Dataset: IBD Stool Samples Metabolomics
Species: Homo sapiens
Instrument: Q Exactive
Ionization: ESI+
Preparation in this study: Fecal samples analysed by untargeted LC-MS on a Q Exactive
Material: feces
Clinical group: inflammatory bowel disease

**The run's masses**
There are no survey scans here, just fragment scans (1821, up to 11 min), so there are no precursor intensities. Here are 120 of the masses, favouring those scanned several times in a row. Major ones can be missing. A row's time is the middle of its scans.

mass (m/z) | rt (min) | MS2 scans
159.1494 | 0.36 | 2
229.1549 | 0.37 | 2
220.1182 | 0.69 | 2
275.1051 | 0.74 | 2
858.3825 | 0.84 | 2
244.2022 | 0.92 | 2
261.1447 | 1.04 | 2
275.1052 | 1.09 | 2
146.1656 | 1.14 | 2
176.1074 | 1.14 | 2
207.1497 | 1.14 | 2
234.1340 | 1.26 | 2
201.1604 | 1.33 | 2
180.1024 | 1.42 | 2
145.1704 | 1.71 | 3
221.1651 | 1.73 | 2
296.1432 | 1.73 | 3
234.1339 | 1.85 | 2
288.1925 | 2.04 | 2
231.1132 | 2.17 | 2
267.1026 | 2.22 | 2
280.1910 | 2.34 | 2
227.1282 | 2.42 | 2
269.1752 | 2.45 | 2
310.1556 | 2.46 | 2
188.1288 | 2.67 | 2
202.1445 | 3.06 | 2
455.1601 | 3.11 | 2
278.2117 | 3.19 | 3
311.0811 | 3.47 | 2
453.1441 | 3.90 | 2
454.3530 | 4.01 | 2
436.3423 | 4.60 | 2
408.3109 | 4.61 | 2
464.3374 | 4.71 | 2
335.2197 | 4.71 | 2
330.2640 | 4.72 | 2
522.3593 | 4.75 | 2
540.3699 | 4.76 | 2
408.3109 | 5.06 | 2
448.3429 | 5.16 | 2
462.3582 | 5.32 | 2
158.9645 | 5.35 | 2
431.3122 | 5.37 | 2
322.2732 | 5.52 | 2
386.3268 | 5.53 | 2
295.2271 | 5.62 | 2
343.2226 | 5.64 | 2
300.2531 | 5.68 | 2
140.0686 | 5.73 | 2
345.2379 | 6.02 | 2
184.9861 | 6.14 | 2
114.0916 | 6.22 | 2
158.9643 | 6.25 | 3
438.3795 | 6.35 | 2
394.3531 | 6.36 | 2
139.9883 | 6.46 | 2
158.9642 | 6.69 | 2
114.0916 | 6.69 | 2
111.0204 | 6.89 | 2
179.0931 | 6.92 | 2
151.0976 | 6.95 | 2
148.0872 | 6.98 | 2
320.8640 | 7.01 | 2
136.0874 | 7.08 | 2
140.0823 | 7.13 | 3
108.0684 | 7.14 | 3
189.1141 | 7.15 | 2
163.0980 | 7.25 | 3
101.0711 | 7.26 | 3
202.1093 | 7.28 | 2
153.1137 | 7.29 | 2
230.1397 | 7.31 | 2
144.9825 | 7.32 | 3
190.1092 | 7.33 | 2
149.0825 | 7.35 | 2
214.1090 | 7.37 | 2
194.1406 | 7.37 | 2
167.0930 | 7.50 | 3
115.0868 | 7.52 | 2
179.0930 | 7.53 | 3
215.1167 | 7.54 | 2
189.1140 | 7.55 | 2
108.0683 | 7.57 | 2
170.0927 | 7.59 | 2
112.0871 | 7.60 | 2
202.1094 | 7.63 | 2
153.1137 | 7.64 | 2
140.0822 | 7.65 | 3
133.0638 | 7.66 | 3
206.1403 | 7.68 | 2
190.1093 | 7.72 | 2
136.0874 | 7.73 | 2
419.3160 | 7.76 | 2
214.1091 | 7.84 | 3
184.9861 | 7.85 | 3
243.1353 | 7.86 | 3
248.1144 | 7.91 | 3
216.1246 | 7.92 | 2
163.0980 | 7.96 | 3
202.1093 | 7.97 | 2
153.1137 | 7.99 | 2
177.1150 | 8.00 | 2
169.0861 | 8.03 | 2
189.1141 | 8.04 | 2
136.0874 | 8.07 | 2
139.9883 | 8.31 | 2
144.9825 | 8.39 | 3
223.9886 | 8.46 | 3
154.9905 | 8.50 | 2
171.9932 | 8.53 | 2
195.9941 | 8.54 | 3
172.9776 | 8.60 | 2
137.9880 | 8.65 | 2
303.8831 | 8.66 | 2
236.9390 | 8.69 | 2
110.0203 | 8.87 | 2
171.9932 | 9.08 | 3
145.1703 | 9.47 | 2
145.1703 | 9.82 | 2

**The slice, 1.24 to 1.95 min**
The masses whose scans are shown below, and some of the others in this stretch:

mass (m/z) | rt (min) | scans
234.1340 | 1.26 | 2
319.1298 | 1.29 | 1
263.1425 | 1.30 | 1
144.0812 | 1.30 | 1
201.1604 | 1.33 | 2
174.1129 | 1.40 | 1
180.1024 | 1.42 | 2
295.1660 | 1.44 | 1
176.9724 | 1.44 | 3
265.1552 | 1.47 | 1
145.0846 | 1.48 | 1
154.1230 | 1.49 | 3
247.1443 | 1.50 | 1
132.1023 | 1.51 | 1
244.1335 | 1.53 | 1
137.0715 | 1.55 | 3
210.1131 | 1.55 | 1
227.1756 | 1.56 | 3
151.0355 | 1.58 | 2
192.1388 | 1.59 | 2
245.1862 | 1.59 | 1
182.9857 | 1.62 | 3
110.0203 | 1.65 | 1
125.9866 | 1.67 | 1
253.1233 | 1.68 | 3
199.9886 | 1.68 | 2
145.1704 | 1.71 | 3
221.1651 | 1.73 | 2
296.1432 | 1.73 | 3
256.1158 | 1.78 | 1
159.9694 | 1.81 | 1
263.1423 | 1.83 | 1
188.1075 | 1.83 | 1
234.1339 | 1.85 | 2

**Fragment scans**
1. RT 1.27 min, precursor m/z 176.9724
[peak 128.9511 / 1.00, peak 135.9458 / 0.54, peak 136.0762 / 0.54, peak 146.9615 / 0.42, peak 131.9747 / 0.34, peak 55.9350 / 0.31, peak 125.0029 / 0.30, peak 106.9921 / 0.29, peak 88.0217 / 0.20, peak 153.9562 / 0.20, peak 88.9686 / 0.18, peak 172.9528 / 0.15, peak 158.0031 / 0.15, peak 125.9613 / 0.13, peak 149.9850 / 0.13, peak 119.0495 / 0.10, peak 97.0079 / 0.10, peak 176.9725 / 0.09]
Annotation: Reads as inorganic or metal-containing ion. Estimated probability 0.80.

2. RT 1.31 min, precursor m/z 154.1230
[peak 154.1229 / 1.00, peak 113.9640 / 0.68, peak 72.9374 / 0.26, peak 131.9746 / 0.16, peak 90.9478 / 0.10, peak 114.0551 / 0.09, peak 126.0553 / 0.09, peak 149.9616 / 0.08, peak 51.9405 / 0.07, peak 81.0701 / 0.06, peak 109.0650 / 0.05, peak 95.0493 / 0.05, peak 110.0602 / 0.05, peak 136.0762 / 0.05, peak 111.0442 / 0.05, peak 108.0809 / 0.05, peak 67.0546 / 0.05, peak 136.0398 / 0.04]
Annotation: Tentative composition C9H16NO+. A better scan would help confirm this.

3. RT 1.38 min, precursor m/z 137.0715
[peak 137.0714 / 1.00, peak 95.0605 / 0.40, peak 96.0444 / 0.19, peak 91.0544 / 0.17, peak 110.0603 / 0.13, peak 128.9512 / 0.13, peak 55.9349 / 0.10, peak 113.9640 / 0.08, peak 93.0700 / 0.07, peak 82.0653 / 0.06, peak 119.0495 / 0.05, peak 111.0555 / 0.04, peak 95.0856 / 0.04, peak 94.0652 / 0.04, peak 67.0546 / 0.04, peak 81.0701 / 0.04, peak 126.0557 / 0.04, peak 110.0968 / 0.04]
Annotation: Ion formula C7H9N2O+; adduct and structure open. Estimated probability 0.91.
Peaks: m/z 67.0546 C5H7+ (loss of C2H2N2O); m/z 81.0701 C6H9+ (loss of CN2O); m/z 82.0653 C5H8N+ (loss of C2HNO); m/z 94.0652 C6H8N+ (loss of HNCO); m/z 95.0605 C5H7N2+ (loss of C2H2O); m/z 96.0444 C5H6NO+ (loss of C2H3N); m/z 110.0603 C6H8NO+ (loss of HCN); m/z 111.0555 C5H7N2O+ (loss of C2H2); m/z 137.0714 C7H9N2O+ (precursor)

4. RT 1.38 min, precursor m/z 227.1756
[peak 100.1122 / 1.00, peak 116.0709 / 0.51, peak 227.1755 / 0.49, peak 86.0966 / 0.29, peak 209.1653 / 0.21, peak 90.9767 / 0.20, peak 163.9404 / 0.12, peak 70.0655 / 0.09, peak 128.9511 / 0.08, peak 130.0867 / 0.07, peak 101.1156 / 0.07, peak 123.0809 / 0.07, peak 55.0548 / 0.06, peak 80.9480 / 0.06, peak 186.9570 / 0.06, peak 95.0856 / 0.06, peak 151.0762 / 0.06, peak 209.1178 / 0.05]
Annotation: Ion formula C12H23N2O2+; adduct and structure open. Estimated probability 0.94.
Peaks: m/z 55.0548 C4H7+ (loss of C8H16N2O2); m/z 70.0655 C4H8N+ (loss of C8H15NO2); m/z 86.0966 C5H12N+ (loss of C7H11NO2); m/z 95.0856 C7H11+ (loss of C5H12N2O2); m/z 100.1122 C6H14N+ (loss of C6H9NO2); m/z 116.0709 C5H10NO2+ (loss of C7H13N); m/z 123.0809 C8H11O+ (loss of C4H12N2O); m/z 130.0867 C6H12NO2+ (loss of C6H11N); m/z 209.1653 C12H21N2O+ (loss of H2O); m/z 227.1755 C12H23N2O2+ (precursor)

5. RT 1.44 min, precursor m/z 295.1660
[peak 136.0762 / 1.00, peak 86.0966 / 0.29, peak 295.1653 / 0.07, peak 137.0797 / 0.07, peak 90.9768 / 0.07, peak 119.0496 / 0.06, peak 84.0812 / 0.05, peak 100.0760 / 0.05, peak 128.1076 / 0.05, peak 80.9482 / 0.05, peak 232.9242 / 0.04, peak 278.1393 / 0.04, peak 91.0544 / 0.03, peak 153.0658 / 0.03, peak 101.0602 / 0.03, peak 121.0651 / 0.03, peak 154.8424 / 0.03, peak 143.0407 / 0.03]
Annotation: [M+H]+ of C15H22N2O4; probably H-Tyr-Leu-OH, CC(C)CC(NC(=O)C(N)Cc1ccc(O)cc1)C(=O)O or a near isomer. Estimated probability 0.90. Likely class: Carboxylic acids and derivatives.
Possible structures for C15H22N2O4 [M+H]+ (probability): H-Tyr-Leu-OH, CC(C)CC(NC(=O)C(N)Cc1ccc(O)cc1)C(=O)O: 0.24; H-Tyr-Ile-OH, CCC(C)C(NC(=O)C(N)Cc1ccc(O)cc1)C(=O)O: 0.09; not listed: 0.67
Peaks: m/z 84.0812 C5H10N+; m/z 86.0966 C5H12N+; m/z 100.0760 C5H10NO+ (loss of C10H13NO3); m/z 119.0496 C8H7O+ (loss of C7H16N2O3); m/z 128.1076 C7H14NO+ (loss of C8H9NO3); m/z 136.0762 C8H10NO+ (loss of C7H13NO3); m/z 295.1653 C15H23N2O4+ (precursor)

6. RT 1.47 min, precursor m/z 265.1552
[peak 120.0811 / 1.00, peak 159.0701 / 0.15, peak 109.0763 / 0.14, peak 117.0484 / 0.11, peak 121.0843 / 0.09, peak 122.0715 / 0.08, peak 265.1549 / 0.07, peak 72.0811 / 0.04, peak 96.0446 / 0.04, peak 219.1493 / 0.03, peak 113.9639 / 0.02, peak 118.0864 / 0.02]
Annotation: C14H21N2O3+; most likely C14H20N2O3 as [M+H]+. No structure assigned. Estimated probability 0.95. Likely class: Carboxylic acids and derivatives.
Possible structures for C14H20N2O3 [M+H]+ (probability): Phenylalanylvaline, CC(C)C(NC(=O)C(N)Cc1ccccc1)C(=O)O: 0.09; CC(C)C(NC(=O)CNCc1ccccc1)C(=O)O: 0.05; not listed: 0.86
Peaks: m/z 72.0811 C4H10N+ (loss of C10H11NO3); m/z 109.0763 C6H9N2+ (loss of C8H12O3); m/z 120.0811 C8H10N+ (loss of C6H11NO3); m/z 265.1549 C14H21N2O3+ (precursor)

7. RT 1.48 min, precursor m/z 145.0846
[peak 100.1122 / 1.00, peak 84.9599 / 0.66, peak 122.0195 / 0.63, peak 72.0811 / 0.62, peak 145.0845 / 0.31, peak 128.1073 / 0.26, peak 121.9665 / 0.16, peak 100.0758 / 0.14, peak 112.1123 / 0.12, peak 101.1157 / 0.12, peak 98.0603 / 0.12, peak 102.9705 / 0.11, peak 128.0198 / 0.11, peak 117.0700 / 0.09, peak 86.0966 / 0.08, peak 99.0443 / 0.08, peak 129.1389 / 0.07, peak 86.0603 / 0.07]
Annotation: Low-mass fragments fit 100.0758 C5H10NO+, 99.0443 C5H7O2+, 98.0603 C5H8NO+, 86.0603 C4H8NO+, 72.0811 C4H10N+.

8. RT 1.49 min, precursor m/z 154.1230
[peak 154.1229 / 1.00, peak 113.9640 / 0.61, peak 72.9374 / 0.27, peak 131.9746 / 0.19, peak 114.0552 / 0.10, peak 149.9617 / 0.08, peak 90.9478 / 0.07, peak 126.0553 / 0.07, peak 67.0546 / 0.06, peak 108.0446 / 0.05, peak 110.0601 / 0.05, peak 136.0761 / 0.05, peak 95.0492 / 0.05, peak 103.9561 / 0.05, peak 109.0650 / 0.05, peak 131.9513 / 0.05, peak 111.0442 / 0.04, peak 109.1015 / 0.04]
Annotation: Tentative composition C9H16NO+. A better scan would help confirm this.

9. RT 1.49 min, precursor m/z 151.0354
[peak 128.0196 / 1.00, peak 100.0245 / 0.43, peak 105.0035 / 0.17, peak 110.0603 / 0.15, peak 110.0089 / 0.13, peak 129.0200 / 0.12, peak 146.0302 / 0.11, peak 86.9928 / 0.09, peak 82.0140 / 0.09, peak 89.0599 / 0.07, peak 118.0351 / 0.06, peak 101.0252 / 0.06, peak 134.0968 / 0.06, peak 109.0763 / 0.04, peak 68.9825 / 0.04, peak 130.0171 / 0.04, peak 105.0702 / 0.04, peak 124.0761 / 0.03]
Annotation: Likely magnesium adduct ion: MgC5H7N2O2+. Estimated probability 0.79.

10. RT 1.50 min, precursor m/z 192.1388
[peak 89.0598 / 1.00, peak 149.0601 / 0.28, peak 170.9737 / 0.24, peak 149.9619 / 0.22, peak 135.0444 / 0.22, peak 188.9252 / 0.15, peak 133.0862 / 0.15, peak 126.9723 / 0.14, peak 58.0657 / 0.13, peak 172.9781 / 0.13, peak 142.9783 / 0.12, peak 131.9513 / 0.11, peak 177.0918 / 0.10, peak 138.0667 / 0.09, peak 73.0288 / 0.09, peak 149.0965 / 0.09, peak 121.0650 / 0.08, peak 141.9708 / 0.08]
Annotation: Ion formula C12H18NO+; adduct and structure open. A better scan would help confirm this. Much of the strong signal is not assigned to this ion.

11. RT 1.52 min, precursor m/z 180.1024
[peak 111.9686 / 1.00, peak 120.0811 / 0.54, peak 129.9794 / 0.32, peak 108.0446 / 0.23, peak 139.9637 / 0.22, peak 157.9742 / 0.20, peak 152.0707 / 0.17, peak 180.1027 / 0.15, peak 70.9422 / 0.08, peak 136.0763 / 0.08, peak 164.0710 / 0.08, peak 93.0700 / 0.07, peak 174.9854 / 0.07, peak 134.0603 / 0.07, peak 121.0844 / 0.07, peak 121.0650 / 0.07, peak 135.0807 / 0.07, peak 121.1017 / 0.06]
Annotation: Ion formula C10H14NO2+; adduct and structure open. Much of the strong signal is not assigned to this ion.

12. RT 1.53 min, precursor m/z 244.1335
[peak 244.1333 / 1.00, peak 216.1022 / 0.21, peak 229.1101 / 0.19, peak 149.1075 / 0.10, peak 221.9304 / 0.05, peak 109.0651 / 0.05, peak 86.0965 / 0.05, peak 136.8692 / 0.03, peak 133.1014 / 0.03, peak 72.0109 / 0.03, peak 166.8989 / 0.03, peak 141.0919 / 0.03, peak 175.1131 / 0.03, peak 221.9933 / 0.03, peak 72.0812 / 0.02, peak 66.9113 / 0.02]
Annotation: C15H18NO2+; most likely C15H17NO2 as [M+H]+. No structure assigned. Estimated probability 0.76.
Possible structures for C15H17NO2 [M+H]+ (probability): 5-methoxy-8-methyl-2,3,4,10-tetrahydro-1H-acridin-9-one, COc1ccc(C)c2c(=O)c3c([nH]c12)CCCC3: 0.13; not listed: 0.87
Peaks: m/z 72.0812 C4H10N+ (loss of C11H8O2); m/z 86.0965 C5H12N+ (loss of C10H6O2); m/z 109.0651 C7H9O+ (loss of C8H9NO); m/z 133.1014 C10H13+ (loss of C5H5NO2); m/z 141.0919 C8H13O2+ (loss of C7H5N); m/z 175.1131 C12H15O+ (loss of C3H3NO); m/z 216.1022 C13H14NO2+ (loss of C2H4); m/z 229.1101 C14H15NO2+•; m/z 244.1333 C15H18NO2+ (precursor)

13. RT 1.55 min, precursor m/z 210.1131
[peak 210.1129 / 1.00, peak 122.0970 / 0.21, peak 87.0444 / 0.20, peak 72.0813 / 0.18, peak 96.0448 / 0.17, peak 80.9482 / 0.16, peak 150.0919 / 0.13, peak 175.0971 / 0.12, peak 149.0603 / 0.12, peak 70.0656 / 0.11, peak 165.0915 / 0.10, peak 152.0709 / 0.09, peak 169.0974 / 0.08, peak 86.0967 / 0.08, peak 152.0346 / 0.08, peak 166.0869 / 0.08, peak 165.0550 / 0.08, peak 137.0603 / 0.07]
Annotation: C11H16NO3+; most likely C11H15NO3 as [M+H]+. No structure assigned. Estimated probability 0.82.
Peaks: m/z 70.0656 C4H8N+ (loss of C7H8O3); m/z 72.0813 C4H10N+ (loss of C7H6O3); m/z 86.0967 C5H12N+ (loss of C6H4O3); m/z 87.0444 C4H7O2+ (loss of C7H9NO); m/z 96.0448 C5H6NO+ (loss of C6H10O2); m/z 122.0970 C8H12N+ (loss of C3H4O3); m/z 137.0603 C8H9O2+ (loss of C3H7NO); m/z 149.0603 C9H9O2+ (loss of C2H7NO); m/z 150.0919 C9H12NO+ (loss of C2H4O2); m/z 152.0346 C7H6NO3+ (loss of C4H10); m/z 152.0709 C8H10NO2+ (loss of C3H6O); m/z 165.0550 C9H9O3+ (loss of C2H7N); m/z 165.0915 C10H13O2+ (loss of CH3NO); m/z 166.0869 C9H12NO2+ (loss of C2H4O); m/z 210.1129 C11H16NO3+ (precursor)

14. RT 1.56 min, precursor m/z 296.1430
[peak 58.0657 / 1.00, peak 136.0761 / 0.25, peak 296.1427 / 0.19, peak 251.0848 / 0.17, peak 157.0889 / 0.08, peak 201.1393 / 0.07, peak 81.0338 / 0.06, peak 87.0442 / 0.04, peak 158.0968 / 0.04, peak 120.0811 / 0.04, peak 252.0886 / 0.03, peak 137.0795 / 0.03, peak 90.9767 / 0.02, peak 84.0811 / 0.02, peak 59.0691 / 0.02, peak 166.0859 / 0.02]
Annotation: Formula C14H21N3O2S, ion [M+H]+. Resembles sumatriptan (CNS(=O)(=O)Cc1ccc2[nH]cc(CCN(C)C)c2c1) but not peak for peak; possibly an isomer. (Organoheterocyclic compounds / Indoles and derivatives).
Peaks: m/z 58.0657 C3H8N+; m/z 158.0968 C11H12N+ (loss of C3H10N2O2S); m/z 201.1393 C13H17N2+ (loss of CH5NO2S); m/z 251.0848 C12H15N2O2S+ (loss of C2H7N); m/z 296.1427 C14H22N3O2S+ (precursor)

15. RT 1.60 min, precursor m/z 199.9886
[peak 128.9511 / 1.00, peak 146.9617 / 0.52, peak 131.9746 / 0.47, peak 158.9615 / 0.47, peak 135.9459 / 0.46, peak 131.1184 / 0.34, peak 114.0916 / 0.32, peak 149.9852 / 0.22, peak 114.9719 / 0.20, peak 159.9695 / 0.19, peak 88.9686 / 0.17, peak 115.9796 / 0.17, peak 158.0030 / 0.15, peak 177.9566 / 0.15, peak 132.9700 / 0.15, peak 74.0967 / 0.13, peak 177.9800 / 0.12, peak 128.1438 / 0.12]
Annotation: Reads as inorganic or metal-containing ion. Estimated probability 0.80.

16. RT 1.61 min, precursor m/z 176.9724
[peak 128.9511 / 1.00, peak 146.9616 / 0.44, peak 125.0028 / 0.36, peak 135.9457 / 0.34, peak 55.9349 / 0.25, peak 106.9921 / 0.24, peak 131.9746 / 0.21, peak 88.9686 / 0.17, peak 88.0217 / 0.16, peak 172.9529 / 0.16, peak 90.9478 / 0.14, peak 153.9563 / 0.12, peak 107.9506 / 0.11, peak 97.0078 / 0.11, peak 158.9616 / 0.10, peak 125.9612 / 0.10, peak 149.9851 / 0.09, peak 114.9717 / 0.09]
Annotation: Reads as inorganic or metal-containing ion. Estimated probability 0.80.

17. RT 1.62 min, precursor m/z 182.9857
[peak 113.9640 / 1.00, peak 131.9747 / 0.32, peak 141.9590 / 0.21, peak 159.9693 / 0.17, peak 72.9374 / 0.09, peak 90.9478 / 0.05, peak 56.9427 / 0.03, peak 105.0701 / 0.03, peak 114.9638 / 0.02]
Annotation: Reads as inorganic or metal-containing ion. Estimated probability 0.80.

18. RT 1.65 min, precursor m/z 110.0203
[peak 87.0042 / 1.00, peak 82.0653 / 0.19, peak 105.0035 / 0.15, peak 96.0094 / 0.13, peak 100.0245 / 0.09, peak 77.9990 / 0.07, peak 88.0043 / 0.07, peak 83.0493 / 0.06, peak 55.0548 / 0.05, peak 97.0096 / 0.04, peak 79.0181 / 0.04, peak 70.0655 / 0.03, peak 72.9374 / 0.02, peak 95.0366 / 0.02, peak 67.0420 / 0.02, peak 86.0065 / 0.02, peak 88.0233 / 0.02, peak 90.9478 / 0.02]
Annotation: Reads as inorganic or metal-containing ion. Estimated probability 0.91.

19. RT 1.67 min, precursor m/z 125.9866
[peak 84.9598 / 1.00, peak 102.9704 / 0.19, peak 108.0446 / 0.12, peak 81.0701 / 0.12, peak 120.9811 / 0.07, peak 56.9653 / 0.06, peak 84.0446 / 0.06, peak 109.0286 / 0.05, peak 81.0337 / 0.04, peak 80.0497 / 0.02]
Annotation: Likely calcium adduct ion: CaC3H4NO2+. Estimated probability 0.65.

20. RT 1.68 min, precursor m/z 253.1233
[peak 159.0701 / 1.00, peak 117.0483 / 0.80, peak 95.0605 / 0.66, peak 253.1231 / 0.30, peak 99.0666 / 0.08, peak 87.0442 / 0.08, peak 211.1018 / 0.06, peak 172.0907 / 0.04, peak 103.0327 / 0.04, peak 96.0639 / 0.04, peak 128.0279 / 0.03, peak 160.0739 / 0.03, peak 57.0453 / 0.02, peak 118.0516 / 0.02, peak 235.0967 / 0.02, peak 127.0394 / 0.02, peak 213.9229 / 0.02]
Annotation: Tentatively CN=C(NC#N)NCCSCC1N=CN=C1C (C10H16N6S, [M+H]+). Estimated probability 0.56. Likely class: Azoles.
Possible structures for C10H16N6S [M+H]+ (probability): CN=C(NC#N)NCCSCC1N=CN=C1C: 0.56; CN=C(NC#N)NCCSCCc1cnc[nH]1: 0.05; not listed: 0.39
Peaks: m/z 95.0605 C5H7N2+ (loss of C5H10N4S); m/z 117.0483 C4H9N2S+ (loss of C6H8N4); m/z 159.0701 C5H11N4S+ (loss of C5H6N2); m/z 172.0907 C7H14N3S+ (loss of C3H3N3); m/z 211.1018 C9H15N4S+ (loss of CH2N2); m/z 253.1231 C10H17N6S+ (precursor)

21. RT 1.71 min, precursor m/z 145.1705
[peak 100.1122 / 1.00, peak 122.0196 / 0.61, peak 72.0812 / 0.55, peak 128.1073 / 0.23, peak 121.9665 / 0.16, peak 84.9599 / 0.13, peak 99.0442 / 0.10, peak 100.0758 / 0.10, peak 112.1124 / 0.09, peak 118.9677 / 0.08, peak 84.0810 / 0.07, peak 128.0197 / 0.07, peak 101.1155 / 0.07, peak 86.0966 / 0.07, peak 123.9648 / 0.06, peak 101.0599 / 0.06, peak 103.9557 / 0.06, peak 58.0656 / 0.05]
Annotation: C8H21N2+; most likely C8H20N2 as [M+H]+. No structure assigned. Estimated probability 0.91. Likely class: Organonitrogen compounds.
Peaks: m/z 58.0656 C3H8N+ (loss of C5H13N); m/z 72.0812 C4H10N+ (loss of C4H11N); m/z 86.0966 C5H12N+ (loss of C3H9N); m/z 100.1122 C6H14N+ (loss of C2H7N)

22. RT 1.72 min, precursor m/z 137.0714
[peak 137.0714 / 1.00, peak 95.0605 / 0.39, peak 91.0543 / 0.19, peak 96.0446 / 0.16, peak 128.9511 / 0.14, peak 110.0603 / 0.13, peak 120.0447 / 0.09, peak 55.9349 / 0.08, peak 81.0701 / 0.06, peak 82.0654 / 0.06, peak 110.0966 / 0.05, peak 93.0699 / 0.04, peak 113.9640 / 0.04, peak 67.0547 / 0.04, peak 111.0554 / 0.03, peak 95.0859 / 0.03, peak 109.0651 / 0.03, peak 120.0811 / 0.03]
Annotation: Ion formula C7H9N2O+; adduct and structure open. Estimated probability 0.91.
Peaks: m/z 67.0547 C5H7+ (loss of C2H2N2O); m/z 81.0701 C6H9+ (loss of CN2O); m/z 82.0654 C5H8N+ (loss of C2HNO); m/z 95.0605 C5H7N2+ (loss of C2H2O); m/z 96.0446 C5H6NO+ (loss of C2H3N); m/z 110.0603 C6H8NO+ (loss of HCN); m/z 111.0554 C5H7N2O+ (loss of C2H2); m/z 120.0447 C7H6NO+ (loss of NH3); m/z 137.0714 C7H9N2O+ (precursor)

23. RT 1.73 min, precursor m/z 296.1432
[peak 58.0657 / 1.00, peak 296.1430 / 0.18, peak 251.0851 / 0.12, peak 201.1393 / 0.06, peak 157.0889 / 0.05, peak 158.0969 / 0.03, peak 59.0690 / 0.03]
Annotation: [M+H]+ of sumatriptan (C14H21N3O2S); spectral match. CNS(=O)(=O)Cc1ccc2[nH]cc(CCN(C)C)c2c1 Isomers are not excluded. Belongs to Organoheterocyclic compounds > Indoles and derivatives.
Peaks: m/z 58.0657 C3H8N+ dimethyliminium; m/z 158.0969 C11H12N+ (loss of C3H10N2O2S); m/z 201.1393 C13H17N2+ (loss of CH5NO2S); m/z 251.0851 C12H15N2O2S+ (loss of C2H7N); m/z 296.1430 C14H22N3O2S+ (precursor)

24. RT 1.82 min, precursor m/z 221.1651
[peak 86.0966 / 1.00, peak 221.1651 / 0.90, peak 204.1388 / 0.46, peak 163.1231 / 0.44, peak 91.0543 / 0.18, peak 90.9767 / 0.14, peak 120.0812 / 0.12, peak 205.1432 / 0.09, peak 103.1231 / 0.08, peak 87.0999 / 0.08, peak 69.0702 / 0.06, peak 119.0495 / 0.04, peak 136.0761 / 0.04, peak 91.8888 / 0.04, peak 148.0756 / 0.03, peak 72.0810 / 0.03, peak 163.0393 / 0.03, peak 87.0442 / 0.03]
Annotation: C13H21N2O+; most likely C13H20N2O as [M+H]+. No structure assigned. Estimated probability 0.96. Likely class: Benzene and substituted derivatives.
Possible structures for C13H20N2O [M+H]+ (probability): N-(5-aminopentyl)-2-phenylacetamide, NCCCCCNC(=O)Cc1ccccc1 (in silico): 0.20; not listed: 0.80
Peaks: m/z 69.0702 C5H9+ (loss of C8H12N2O); m/z 86.0966 C5H12N+ (loss of C8H9NO); m/z 91.0543 C7H7+ (loss of C6H14N2O); m/z 103.1231 C5H15N2+ (loss of C8H6O); m/z 120.0812 C8H10N+ (loss of C5H11NO); m/z 163.1231 C10H15N2+ (loss of C3H6O); m/z 204.1388 C13H18NO+ (loss of NH3); m/z 221.1651 C13H21N2O+ (precursor)

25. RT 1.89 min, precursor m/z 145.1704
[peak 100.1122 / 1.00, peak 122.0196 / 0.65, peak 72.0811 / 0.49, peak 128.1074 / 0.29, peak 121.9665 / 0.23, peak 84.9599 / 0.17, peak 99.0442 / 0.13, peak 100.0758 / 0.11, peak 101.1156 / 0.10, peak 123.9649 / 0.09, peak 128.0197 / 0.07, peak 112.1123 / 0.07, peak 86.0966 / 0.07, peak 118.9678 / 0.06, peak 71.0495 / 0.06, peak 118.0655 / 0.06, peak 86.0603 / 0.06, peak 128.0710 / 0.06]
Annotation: C8H21N2+; most likely C8H20N2 as [M+H]+. No structure assigned.

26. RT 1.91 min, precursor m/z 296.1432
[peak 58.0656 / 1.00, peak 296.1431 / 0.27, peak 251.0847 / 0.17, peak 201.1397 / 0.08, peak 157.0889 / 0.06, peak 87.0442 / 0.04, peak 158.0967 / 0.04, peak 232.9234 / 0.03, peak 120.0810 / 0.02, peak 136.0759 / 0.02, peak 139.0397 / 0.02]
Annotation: [M+H]+ of sumatriptan (C14H21N3O2S); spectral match. CNS(=O)(=O)Cc1ccc2[nH]cc(CCN(C)C)c2c1. Class: Organoheterocyclic compounds / Indoles and derivatives.
Peaks: m/z 58.0656 C3H8N+ dimethyliminium; m/z 158.0967 C11H12N+ (loss of C3H10N2O2S); m/z 201.1397 C13H17N2+ (loss of CH5NO2S); m/z 251.0847 C12H15N2O2S+ (loss of C2H7N); m/z 296.1431 C14H22N3O2S+ (precursor)

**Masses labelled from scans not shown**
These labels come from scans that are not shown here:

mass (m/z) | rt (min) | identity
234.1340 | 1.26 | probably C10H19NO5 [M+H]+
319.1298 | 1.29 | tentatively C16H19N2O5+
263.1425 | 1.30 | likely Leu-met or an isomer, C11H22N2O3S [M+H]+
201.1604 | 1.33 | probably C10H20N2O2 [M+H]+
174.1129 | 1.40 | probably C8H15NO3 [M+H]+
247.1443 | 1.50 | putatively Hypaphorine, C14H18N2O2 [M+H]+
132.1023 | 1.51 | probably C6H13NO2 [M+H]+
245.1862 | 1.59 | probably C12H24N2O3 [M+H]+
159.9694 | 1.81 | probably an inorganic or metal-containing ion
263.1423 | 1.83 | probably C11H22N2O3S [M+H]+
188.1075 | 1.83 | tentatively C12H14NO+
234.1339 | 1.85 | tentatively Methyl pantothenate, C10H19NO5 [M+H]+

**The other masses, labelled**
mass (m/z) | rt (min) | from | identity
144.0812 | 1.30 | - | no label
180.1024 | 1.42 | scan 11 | probably C10H14NO2+ (the spectrum may be mixed)
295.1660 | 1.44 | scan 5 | likely H-Tyr-Leu-OH or an isomer, C15H22N2O4 [M+H]+
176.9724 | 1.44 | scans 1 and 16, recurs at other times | probably an inorganic or metal-containing ion (perhaps background, or a peak's tail)
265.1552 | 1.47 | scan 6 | probably C14H20N2O3 [M+H]+
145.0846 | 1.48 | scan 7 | no label
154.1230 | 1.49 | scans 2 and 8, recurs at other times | tentatively C9H16NO+ (perhaps background, or a peak's tail)
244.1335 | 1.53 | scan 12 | probably C15H17NO2 [M+H]+
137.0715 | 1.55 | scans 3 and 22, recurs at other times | C7H9N2O+ (perhaps background, or a peak's tail)
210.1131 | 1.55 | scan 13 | probably C11H15NO3 [M+H]+
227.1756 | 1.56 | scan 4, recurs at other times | C12H23N2O2+ (perhaps background, or a peak's tail)
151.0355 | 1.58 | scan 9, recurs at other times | probably a magnesium adduct ion (perhaps background, or a peak's tail)
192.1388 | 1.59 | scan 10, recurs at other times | probably C12H18NO+ (the spectrum may be mixed) (perhaps background, or a peak's tail)
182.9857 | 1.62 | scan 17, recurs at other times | probably an inorganic or metal-containing ion (perhaps background, or a peak's tail)
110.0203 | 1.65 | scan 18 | probably an inorganic or metal-containing ion
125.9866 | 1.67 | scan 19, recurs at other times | probably a calcium adduct ion (perhaps background, or a peak's tail)
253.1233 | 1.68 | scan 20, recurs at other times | tentatively CN=C(NC#N)NCCSCC1N=CN=C1C, C10H16N6S [M+H]+ (perhaps background, or a peak's tail)
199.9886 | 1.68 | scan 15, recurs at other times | probably an inorganic or metal-containing ion (perhaps background, or a peak's tail)
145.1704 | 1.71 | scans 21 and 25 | probably C8H20N2 [M+H]+
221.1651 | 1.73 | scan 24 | probably C13H20N2O [M+H]+
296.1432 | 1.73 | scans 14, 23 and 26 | putatively sumatriptan, C14H21N3O2S [M+H]+
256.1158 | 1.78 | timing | probably [M+Na]+ of the molecule that gives 234.1339 (tentatively Methyl pantothenate)

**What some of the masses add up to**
- At 1.85 min, 2 masses probably come from one molecule, tentatively Methyl pantothenate (C10H19NO5): 234.1339 [M+H]+ and 256.1158 [M+Na]+.